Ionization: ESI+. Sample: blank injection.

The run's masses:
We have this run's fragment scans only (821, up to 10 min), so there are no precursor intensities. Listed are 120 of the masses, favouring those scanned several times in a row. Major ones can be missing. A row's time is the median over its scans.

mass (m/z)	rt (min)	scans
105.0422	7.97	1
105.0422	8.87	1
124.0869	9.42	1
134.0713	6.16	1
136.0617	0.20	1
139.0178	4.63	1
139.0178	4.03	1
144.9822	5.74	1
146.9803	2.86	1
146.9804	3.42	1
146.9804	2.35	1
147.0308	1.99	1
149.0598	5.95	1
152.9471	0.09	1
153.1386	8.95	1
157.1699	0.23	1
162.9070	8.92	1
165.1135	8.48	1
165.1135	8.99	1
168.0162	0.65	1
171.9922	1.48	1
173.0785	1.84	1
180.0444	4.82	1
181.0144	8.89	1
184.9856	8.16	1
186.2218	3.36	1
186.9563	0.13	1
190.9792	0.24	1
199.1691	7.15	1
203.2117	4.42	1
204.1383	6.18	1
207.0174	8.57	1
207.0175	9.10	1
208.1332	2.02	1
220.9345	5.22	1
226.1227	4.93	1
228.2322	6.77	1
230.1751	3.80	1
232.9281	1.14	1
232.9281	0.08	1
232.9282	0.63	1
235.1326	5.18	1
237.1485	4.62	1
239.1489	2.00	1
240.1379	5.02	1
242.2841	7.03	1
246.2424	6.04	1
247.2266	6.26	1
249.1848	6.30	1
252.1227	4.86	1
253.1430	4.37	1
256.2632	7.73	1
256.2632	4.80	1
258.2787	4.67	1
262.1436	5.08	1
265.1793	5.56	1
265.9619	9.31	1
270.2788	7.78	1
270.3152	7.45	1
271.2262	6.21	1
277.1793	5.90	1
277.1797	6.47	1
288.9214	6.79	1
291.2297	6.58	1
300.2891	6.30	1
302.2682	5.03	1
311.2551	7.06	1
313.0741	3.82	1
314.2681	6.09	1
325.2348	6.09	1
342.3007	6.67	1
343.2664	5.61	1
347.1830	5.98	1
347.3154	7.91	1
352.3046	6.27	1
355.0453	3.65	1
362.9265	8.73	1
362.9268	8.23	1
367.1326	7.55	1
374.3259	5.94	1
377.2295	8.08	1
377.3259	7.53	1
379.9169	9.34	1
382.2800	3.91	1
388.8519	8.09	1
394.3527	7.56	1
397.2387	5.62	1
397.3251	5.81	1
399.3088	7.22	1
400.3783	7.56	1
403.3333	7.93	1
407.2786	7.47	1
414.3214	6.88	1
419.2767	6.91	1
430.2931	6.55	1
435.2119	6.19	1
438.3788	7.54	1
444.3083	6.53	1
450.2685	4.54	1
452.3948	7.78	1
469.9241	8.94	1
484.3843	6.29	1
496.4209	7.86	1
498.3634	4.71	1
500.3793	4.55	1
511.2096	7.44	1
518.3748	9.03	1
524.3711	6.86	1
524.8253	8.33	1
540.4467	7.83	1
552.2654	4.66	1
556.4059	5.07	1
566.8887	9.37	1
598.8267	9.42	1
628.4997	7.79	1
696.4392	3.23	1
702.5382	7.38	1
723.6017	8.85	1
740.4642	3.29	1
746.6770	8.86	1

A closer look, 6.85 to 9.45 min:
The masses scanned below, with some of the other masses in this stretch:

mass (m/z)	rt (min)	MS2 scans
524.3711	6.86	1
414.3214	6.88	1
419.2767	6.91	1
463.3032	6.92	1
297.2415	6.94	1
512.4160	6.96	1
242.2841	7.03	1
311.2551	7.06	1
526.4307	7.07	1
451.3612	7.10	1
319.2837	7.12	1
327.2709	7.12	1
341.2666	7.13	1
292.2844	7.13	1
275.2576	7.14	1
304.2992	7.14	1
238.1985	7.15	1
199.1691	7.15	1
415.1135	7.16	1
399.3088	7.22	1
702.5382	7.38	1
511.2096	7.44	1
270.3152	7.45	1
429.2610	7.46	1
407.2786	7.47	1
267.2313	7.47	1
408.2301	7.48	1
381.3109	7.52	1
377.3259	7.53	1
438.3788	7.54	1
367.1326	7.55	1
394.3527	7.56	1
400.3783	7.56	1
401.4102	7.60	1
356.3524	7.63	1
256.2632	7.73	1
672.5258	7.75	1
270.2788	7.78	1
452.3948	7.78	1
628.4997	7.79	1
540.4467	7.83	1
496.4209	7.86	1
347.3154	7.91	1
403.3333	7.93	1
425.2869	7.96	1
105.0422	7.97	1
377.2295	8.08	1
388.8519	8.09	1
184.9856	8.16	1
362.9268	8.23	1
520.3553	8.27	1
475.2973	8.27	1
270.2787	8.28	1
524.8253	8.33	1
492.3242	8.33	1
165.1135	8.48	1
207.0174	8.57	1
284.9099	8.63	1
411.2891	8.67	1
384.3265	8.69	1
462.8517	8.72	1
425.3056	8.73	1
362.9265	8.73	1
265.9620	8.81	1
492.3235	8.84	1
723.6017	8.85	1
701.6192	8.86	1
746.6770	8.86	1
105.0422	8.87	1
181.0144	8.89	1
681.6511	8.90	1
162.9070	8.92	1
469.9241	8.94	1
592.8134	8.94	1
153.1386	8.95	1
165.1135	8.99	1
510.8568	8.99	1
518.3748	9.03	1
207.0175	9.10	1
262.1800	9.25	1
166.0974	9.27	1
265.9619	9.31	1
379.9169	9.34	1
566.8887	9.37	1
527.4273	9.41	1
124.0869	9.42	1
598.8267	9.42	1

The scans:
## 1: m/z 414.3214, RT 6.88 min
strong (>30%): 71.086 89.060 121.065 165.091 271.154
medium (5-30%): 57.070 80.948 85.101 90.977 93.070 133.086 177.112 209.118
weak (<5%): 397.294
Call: [M+NH4]+ of C23H40O5; a weak lead is nonoxynol 4, CCCCCCCCCc1ccc(OCCOCCOCCOCCO)cc1 or something close to it.
Peak formulas, by exact mass:
  57.070: C4H9+
  71.086: C5H11+
  85.101: C6H13+
  93.070: C7H9+
  121.065: C8H9O+
  165.091: C10H13O2+
  209.118: C12H17O3+
  271.154: C14H23O5+
  397.294: C23H41O5+ (loss of NH3)

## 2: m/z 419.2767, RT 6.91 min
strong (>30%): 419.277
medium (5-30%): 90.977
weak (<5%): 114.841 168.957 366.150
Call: Elutes with scan 1, and the two masses fit one molecule, C23H40O5, as [M+NH4]+ there and [M+Na]+ here. The ion is then C23H40NaO5+.

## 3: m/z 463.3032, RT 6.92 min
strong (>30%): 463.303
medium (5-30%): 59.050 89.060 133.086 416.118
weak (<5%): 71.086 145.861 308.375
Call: [M+Na]+ of C25H44O6; a weak lead is CCCCCCCCCc1ccc(OCCOCCOCCOCCOCCO)cc1 or something close to it. Class: Benzene and substituted derivatives. Another ion of the same compound would help confirm this.
Peak formulas, by exact mass:
  59.050: C3H7O+
  71.086: C5H11+
  463.303: C25H44NaO6+ precursor

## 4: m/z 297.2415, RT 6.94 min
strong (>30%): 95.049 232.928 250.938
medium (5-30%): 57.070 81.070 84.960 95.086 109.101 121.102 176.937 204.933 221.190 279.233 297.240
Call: Composition C18H33O3+; not identified further.
Peak formulas, by exact mass:
  57.070: C4H9+
  81.070: C6H9+
  95.049: C6H7O+
  95.086: C7H11+
  109.101: C8H13+
  121.102: C9H13+
  221.190: C15H25O+ (loss of C3H8O2)
  279.233: C18H31O2+ (loss of H2O)
  297.240: C18H33O3+ precursor

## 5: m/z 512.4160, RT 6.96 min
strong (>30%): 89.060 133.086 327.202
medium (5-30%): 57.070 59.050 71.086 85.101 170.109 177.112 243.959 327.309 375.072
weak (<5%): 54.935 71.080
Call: Ion C26H58NO8+, likely [M+NH4]+ of C26H54O8; structure open.
Peak formulas, by exact mass:
  57.070: C4H9+
  59.050: C3H7O+
  71.086: C5H11+
  85.101: C6H13+
  89.060: C4H9O2+
  133.086: C6H13O3+
  177.112: C8H17O4+
  327.202: C14H31O8+

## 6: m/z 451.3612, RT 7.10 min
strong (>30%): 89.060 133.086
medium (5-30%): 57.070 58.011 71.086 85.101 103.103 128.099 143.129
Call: [M+H]+ of C24H50O7; a weak lead is Hexaethylene glycol monododecyl ether, CCCCCCCCCCCCOCCOCCOCCOCCOCCOCCO or something close to it.
Peak formulas, by exact mass:
  57.070: C4H9+
  71.086: C5H11+
  85.101: C6H13+

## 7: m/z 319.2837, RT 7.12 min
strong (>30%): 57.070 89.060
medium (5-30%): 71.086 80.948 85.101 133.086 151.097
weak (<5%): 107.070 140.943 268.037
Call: [M+H]+ of Triethylene Glycol Monododecyl Ether (C18H38O4); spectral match. CCCCCCCCCCCCOCCOCCOCCO Branching and double-bond position are not determined by this spectrum.
Peak formulas, by exact mass:
  57.070: C4H9+
  71.086: C5H11+
  85.101: C6H13+
  107.070: C4H11O3+
  151.097: C6H15O4+

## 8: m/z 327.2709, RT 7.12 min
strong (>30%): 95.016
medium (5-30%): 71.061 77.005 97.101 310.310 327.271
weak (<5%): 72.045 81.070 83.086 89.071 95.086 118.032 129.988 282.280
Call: Small ions: 97.101 C7H13+, 71.061 C3H7N2+.

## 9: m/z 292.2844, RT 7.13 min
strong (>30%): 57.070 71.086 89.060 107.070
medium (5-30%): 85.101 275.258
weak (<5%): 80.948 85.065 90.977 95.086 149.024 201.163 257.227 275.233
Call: [M+NH4]+ of C16H34O3; a weak lead is 2-(2-dodecoxyethoxy)ethanol, CCCCCCCCCCCCOCCOCCO or something close to it.
Peak formulas, by exact mass:
  57.070: C4H9+
  71.086: C5H11+
  85.101: C6H13+
  107.070: C4H11O3+
  275.258: C16H35O3+ (loss of NH3)

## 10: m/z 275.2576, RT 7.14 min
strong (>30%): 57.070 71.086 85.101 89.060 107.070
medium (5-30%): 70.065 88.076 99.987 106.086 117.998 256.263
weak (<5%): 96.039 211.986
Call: Appears at about the same time as scan 9, and together they fit one molecule, C16H34O3, as [M+NH4]+ there and [M+H]+ here. [M+H]+ of C16H34O3; a weak lead is 2-(2-dodecoxyethoxy)ethanol, CCCCCCCCCCCCOCCOCCO or something close to it. Class: Organooxygen compounds.
Peak formulas, by exact mass:
  57.070: C4H9+
  71.086: C5H11+
  85.101: C6H13+
  107.070: C4H11O3+

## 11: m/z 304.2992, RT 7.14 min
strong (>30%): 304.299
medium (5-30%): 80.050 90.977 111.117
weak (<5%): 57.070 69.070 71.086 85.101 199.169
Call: Cetylpyridinium, CCCCCCCCCCCCCCCC[n+]1ccccc1 or a close isomer (C21H38N, [M]+).
Peak formulas, by exact mass:
  57.070: C4H9+
  69.070: C5H9+
  71.086: C5H11+
  80.050: C5H6N+
  111.117: C8H15+
  304.299: C21H38N+ precursor

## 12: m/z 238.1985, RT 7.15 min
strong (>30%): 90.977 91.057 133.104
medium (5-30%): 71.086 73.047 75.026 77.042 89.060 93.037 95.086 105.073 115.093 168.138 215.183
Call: Not annotated.

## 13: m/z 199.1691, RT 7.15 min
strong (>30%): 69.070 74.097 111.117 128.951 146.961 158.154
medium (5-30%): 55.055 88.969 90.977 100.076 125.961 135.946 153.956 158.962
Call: Composition C12H23O2+; not identified further. Much of the strong signal is not assigned to this ion.

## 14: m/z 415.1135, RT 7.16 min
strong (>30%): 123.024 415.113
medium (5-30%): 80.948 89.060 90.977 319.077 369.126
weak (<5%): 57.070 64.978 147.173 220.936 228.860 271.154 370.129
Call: Tentative composition C26H17F2O3+.
Chance of each structure for C26H16F2O3 [M+H]+:
  O=C(c1ccc(F)cc1)c1ccc(Oc2ccc(C(=O)c3ccc(F)cc3)cc2)cc1: 14%
  O=C(c1ccc(F)cc1)c1ccc(Oc2ccccc2C(=O)c2ccc(F)cc2)cc1: 7%
  O=C(c1ccc(Oc2ccc(C(=O)c3ccccc3F)cc2)cc1)c1ccccc1F: 6%
  O=C(c1ccccc1F)c1ccccc1Oc1ccccc1C(=O)c1ccccc1F: 5%
  O=C(c1ccc(Oc2ccccc2C(=O)c2ccccc2F)cc1)c1ccccc1F: 4%
  something else: 64%

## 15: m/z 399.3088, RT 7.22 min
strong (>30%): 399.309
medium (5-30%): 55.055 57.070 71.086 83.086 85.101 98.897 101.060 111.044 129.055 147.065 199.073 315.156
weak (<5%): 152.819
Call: Tentative composition C21H44NaO5+. Another ion of the same compound would help confirm this.
Peak formulas, by exact mass:
  55.055: C4H7+
  57.070: C4H9+
  71.086: C5H11+
  83.086: C6H11+
  85.101: C6H13+
  101.060: C5H9O2+
  111.044: C6H7O2+
  129.055: C6H9O3+
  147.065: C6H11O4+
  399.309: C21H44NaO5+ precursor

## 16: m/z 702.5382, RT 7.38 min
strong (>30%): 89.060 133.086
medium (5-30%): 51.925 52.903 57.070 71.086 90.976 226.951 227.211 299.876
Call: Ion C35H76NO12+, likely [M+NH4]+ of C35H72O12; structure open.
Peak formulas, by exact mass:
  57.070: C4H9+
  71.086: C5H11+
  89.060: C4H9O2+
  133.086: C6H13O3+

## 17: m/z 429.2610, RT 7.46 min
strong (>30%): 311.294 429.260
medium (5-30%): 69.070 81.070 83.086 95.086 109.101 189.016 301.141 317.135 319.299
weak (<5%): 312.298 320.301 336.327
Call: Composition C24H38NaO5+; not identified further. Another ion of the same compound would help confirm this.

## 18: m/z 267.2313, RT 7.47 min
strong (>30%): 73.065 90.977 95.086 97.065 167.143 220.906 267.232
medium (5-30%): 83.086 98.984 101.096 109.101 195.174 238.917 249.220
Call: Tentative composition C17H31O2+.
Chance of each structure for C17H30O2 [M+H]+:
  Hydroprene, CCOC(=O)C=C(C)C=CCC(C)CCCC(C)C: 16%
  CCC(C)C1(C)COC(C2CCC(C)=CC2C)OC1: 9%
  something else: 75%
Peak formulas, by exact mass:
  73.065: C4H9O+
  83.086: C6H11+
  95.086: C7H11+
  97.065: C6H9O+
  101.096: C6H13O+
  109.101: C8H13+
  167.143: C11H19O+
  195.174: C13H23O+ (loss of C4H8O)
  249.220: C17H29O+ (loss of H2O)
  267.232: C17H31O2+ precursor

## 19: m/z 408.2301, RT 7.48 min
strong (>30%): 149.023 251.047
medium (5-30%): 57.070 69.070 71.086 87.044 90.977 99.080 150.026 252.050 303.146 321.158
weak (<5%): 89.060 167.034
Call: Small ions: 87.044 C4H7O2+, 71.086 C5H11+, 69.070 C5H9+, 57.070 C4H9+. Candidate ion formulas, none certain: C22H35NO4P+, score 0.16.

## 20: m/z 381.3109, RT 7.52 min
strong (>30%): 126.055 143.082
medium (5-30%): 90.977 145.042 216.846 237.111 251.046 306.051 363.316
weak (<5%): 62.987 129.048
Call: Tentative composition C22H41N2O3+.
Peak formulas, by exact mass:
  126.055: C6H8NO2+
  143.082: C6H11N2O2+

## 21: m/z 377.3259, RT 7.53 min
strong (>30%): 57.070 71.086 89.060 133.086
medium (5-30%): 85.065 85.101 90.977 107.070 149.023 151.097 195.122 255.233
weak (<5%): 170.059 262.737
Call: [M+H]+ of C21H44O5; a weak lead is 2-[2-[2-(2-tridecoxyethoxy)ethoxy]ethoxy]ethanol, CCCCCCCCCCCCCOCCOCCOCCOCCO or something close to it.
Peak formulas, by exact mass:
  57.070: C4H9+
  71.086: C5H11+
  85.065: C5H9O+
  85.101: C6H13+
  107.070: C4H11O3+
  151.097: C6H15O4+
  195.122: C8H19O5+

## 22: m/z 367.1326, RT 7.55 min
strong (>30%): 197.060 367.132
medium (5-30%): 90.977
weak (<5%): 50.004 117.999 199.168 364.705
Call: [M+H]+ of C25H18O3; best candidate, uncertain: bis(4-phenoxyphenyl)methanone, O=C(c1ccc(Oc2ccccc2)cc1)c1ccc(Oc2ccccc2)cc1.
Chance of each structure for C25H18O3 [M+H]+:
  bis(4-phenoxyphenyl)methanone, O=C(c1ccc(Oc2ccccc2)cc1)c1ccc(Oc2ccccc2)cc1: 65%
  something else: 35%
Peak formulas, by exact mass:
  197.060: C13H9O2+
  367.132: C25H19O3+ precursor

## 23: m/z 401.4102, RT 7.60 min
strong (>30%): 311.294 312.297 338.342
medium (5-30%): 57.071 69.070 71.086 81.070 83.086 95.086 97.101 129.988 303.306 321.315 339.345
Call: Small ions: 97.101 C7H13+, 95.086 C7H11+, 83.086 C6H11+, 81.070 C6H9+, 71.086 C5H11+, 69.070 C5H9+, 57.071 C4H9+.

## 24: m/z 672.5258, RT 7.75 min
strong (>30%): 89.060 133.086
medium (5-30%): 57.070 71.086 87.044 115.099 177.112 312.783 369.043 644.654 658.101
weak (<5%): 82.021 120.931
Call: [M+NH4]+ of C34H70O11; a weak lead is CCCCCCCCCCCCCCOCCOCCOCCOCCOCCOCCOCCOCCOCCOCCO or something close to it.
Peak formulas, by exact mass:
  57.070: C4H9+
  71.086: C5H11+
  87.044: C4H7O2+
  89.060: C4H9O2+
  133.086: C6H13O3+
  177.112: C8H17O4+

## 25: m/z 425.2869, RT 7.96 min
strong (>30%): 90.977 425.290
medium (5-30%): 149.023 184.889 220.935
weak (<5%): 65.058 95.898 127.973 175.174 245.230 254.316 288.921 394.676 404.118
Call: Tentative composition C22H42NaO6+. Another ion of the same compound would help confirm this.

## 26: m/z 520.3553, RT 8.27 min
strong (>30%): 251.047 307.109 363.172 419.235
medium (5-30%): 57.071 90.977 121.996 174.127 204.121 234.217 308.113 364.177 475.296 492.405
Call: Tentative composition C30H51NO4P+.
Chance of each structure for C30H47O4P [M+NH4]+:
  bis(2,4-ditert-butylphenyl) ethyl phosphate, CCOP(=O)(Oc1ccc(C(C)(C)C)cc1C(C)(C)C)Oc1ccc(C(C)(C)C)cc1C(C)(C)C: 38%
  something else: 62%
Peak formulas, by exact mass:
  57.071: C4H9+
  174.127: C12H16N+
  251.047: C12H12O4P+
  307.109: C16H20O4P+
  363.172: C20H28O4P+
  419.235: C24H36O4P+
  475.296: C28H44O4P+ (loss of C2H7N)

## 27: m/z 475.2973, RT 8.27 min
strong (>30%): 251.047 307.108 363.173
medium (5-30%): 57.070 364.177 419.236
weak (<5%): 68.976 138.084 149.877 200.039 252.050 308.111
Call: Ion C28H44O4P+, likely [M+H]+ of C28H43O4P; structure open. Class: Organic phosphoric acids and derivatives.
Peak formulas, by exact mass:
  57.070: C4H9+
  251.047: C12H12O4P+
  307.108: C16H20O4P+
  363.173: C20H28O4P+
  419.236: C24H36O4P+ (loss of C4H8)

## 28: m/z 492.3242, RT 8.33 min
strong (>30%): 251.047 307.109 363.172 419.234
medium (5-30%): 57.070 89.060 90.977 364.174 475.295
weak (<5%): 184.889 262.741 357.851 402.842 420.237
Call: Elutes with scan 27, and the two masses fit one molecule, C28H43O4P, as [M+H]+ there and [M+NH4]+ here. [M+NH4]+ of C28H43O4P; best candidate, uncertain: bis(2,4-ditert-butylphenyl) hydrogen phosphate, CC(C)(C)c1ccc(OP(=O)(O)Oc2ccc(C(C)(C)C)cc2C(C)(C)C)c(C(C)(C)C)c1.
Chance of each structure for C28H43O4P [M+NH4]+:
  bis(2,4-ditert-butylphenyl) hydrogen phosphate, CC(C)(C)c1ccc(OP(=O)(O)Oc2ccc(C(C)(C)C)cc2C(C)(C)C)c(C(C)(C)C)c1: 64%
  bis(2,6-ditert-butylphenyl) hydrogen phosphate, CC(C)(C)c1cccc(C(C)(C)C)c1OP(=O)(O)Oc1c(C(C)(C)C)cccc1C(C)(C)C: 4%
  bis(3,5-ditert-butylphenyl) hydrogen phosphate, CC(C)(C)c1cc(OP(=O)(O)Oc2cc(C(C)(C)C)cc(C(C)(C)C)c2)cc(C(C)(C)C)c1: 3%
  something else: 29%
Peak formulas, by exact mass:
  57.070: C4H9+
  251.047: C12H12O4P+
  307.109: C16H20O4P+
  363.172: C20H28O4P+
  419.234: C24H36O4P+ (loss of C4H11N)
  475.295: C28H44O4P+ (loss of NH3)

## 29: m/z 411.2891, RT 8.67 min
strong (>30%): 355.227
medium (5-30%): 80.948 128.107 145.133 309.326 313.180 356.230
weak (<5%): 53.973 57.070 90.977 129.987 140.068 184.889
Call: Tentative composition C27H39O3+.
Peak formulas, by exact mass:
  57.070: C4H9+
  313.180: C20H25O3+ (loss of C7H14)
  355.227: C23H31O3+ (loss of C4H8)

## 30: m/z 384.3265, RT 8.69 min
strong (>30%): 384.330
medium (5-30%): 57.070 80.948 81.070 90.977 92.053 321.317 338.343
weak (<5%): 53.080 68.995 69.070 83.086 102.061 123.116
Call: Small ions: 83.086 C6H11+, 81.070 C6H9+, 69.070 C5H9+, 57.070 C4H9+.

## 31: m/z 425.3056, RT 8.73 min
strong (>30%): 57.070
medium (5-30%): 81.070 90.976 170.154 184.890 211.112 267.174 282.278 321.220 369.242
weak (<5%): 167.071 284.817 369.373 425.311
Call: Tentative composition C28H41O3+.
Peak formulas, by exact mass:
  57.070: C4H9+
  81.070: C6H9+
  167.071: C9H11O3+
  211.112: C15H15O+
  267.174: C19H23O+
  321.220: C23H29O+
  369.242: C24H33O3+ (loss of C4H8)

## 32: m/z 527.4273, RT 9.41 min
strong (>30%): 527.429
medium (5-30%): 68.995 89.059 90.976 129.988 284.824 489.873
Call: Composition C29H60NaO6+; not identified further. Another ion of the same compound would help confirm this.

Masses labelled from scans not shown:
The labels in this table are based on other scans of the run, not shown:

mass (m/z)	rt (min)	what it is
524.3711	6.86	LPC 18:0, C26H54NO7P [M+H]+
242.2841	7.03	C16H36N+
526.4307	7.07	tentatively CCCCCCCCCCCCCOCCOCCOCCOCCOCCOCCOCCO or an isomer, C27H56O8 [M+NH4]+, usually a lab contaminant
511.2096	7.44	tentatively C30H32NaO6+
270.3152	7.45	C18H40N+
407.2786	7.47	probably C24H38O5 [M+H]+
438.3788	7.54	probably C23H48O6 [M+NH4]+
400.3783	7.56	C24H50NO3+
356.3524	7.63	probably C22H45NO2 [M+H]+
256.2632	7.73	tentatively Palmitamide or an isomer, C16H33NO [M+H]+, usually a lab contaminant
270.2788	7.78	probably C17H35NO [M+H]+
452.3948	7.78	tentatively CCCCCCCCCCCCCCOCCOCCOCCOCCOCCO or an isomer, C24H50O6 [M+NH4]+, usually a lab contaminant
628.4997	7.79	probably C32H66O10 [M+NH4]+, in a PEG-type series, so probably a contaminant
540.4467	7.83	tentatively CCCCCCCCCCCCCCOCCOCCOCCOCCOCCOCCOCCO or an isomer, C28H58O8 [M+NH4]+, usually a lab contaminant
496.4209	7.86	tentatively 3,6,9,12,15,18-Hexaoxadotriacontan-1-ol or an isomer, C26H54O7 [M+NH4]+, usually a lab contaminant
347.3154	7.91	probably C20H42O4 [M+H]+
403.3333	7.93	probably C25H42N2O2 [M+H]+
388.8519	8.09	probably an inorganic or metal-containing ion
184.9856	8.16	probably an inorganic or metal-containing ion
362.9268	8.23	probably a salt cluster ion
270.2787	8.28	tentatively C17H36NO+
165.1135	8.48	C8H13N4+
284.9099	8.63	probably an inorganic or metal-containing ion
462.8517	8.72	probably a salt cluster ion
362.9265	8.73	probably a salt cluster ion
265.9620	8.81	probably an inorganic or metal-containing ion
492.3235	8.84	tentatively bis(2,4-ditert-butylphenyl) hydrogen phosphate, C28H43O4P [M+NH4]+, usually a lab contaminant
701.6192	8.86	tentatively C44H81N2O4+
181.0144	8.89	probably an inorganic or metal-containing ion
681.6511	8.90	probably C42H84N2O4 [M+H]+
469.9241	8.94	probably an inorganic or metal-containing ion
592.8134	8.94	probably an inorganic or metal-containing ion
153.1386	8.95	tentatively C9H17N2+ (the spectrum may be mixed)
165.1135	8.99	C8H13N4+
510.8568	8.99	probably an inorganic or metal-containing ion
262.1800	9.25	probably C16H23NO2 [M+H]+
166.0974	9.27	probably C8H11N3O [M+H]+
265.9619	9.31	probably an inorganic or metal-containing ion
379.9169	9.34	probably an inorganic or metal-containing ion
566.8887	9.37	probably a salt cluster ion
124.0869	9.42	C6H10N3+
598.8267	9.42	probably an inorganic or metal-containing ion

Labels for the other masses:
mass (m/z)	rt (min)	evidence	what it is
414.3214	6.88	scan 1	tentatively nonoxynol 4 or an isomer, C23H40O5 [M+NH4]+, usually a lab contaminant
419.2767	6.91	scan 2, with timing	probably [M+Na]+ of the molecule that gives 414.3214 (tentatively nonoxynol 4 or an isomer), usually a lab contaminant
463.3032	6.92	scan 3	tentatively CCCCCCCCCc1ccc(OCCOCCOCCOCCOCCO)cc1 or an isomer, C25H44O6 [M+Na]+, usually a lab contaminant
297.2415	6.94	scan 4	C18H33O3+
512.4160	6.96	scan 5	probably C26H54O8 [M+NH4]+, in a PEG-type series, so probably a contaminant
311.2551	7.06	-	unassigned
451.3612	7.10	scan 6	tentatively Hexaethylene glycol monododecyl ether or an isomer, C24H50O7 [M+H]+, usually a lab contaminant
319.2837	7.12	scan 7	putatively Triethylene Glycol Monododecyl Ether or an isomer, C18H38O4 [M+H]+, usually a lab contaminant
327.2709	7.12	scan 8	unassigned
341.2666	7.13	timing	probably [M+Na]+ of the molecule that gives 319.2837 (putatively Triethylene Glycol Monododecyl Ether or an isomer), usually a lab contaminant
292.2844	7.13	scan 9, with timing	probably [M+NH4]+ of the molecule that gives 275.2576 (tentatively 2-(2-dodecoxyethoxy)ethanol or an isomer), usually a lab contaminant
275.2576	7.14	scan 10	tentatively 2-(2-dodecoxyethoxy)ethanol or an isomer, C16H34O3 [M+H]+, usually a lab contaminant
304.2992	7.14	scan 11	Cetylpyridinium or an isomer, C21H38N [M]+, usually a lab contaminant
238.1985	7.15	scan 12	unassigned
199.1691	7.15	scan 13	probably C12H23O2+ (the spectrum may be mixed)
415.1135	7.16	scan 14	tentatively C26H17F2O3+
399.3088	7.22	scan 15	tentatively C21H44NaO5+
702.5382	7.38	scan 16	probably C35H72O12 [M+NH4]+
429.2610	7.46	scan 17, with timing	probably [M+Na]+ of the molecule that gives 407.2786 (C24H38O5)
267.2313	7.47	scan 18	tentatively C17H31O2+
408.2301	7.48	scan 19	unassigned
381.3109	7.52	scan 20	tentatively C22H41N2O3+
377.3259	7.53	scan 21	tentatively 2-[2-[2-(2-tridecoxyethoxy)ethoxy]ethoxy]ethanol or an isomer, C21H44O5 [M+H]+, usually a lab contaminant
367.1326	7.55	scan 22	tentatively bis(4-phenoxyphenyl)methanone, C25H18O3 [M+H]+, usually a lab contaminant
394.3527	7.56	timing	probably [M+NH4]+ of the molecule that gives 377.3259 (C21H44O5), usually a lab contaminant
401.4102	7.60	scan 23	unassigned
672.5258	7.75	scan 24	tentatively CCCCCCCCCCCCCCOCCOCCOCCOCCOCCOCCOCCOCCOCCOCCO or an isomer, C34H70O11 [M+NH4]+, usually a lab contaminant
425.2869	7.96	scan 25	tentatively C22H42NaO6+
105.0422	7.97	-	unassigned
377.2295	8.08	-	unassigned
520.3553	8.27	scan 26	tentatively C30H51NO4P+
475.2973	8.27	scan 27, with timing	probably [M+H]+ of the molecule that gives 492.3242 (C28H43O4P), usually a lab contaminant
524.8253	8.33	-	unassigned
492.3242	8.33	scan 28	tentatively bis(2,4-ditert-butylphenyl) hydrogen phosphate, C28H43O4P [M+NH4]+, usually a lab contaminant
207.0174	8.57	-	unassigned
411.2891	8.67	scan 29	tentatively C27H39O3+
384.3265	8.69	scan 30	unassigned
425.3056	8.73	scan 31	tentatively C28H41O3+
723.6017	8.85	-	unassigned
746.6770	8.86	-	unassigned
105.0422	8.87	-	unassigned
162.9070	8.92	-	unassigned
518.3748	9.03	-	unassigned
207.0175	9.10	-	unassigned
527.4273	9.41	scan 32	probably C29H60NaO6+

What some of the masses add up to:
- At 6.88 min, 2 masses probably come from one molecule, tentatively nonoxynol 4 or an isomer (C23H40O5), usually a lab contaminant: 414.3214 [M+NH4]+ and 419.2767 [M+Na]+.
- At 7.12 min, 2 masses probably come from one molecule, putatively Triethylene Glycol Monododecyl Ether or an isomer (C18H38O4), usually a lab contaminant: 319.2837 [M+H]+ and 341.2666 [M+Na]+.
- At 7.14 min, 2 masses probably come from one molecule, tentatively 2-(2-dodecoxyethoxy)ethanol or an isomer (C16H34O3), usually a lab contaminant: 275.2576 [M+H]+ and 292.2844 [M+NH4]+.
- At 7.47 min, 2 masses probably come from one molecule, C24H38O5: 407.2786 [M+H]+ and 429.2610 [M+Na]+.
- At 7.53 min, 2 masses probably come from one molecule, tentatively 2-[2-[2-(2-tridecoxyethoxy)ethoxy]ethoxy]ethanol or an isomer (C21H44O5), usually a lab contaminant: 377.3259 [M+H]+ and 394.3527 [M+NH4]+.
- At 8.33 min, 2 masses probably come from one molecule, tentatively bis(2,4-ditert-butylphenyl) hydrogen phosphate (C28H43O4P), usually a lab contaminant: 492.3242 [M+NH4]+ and 475.2973 [M+H]+.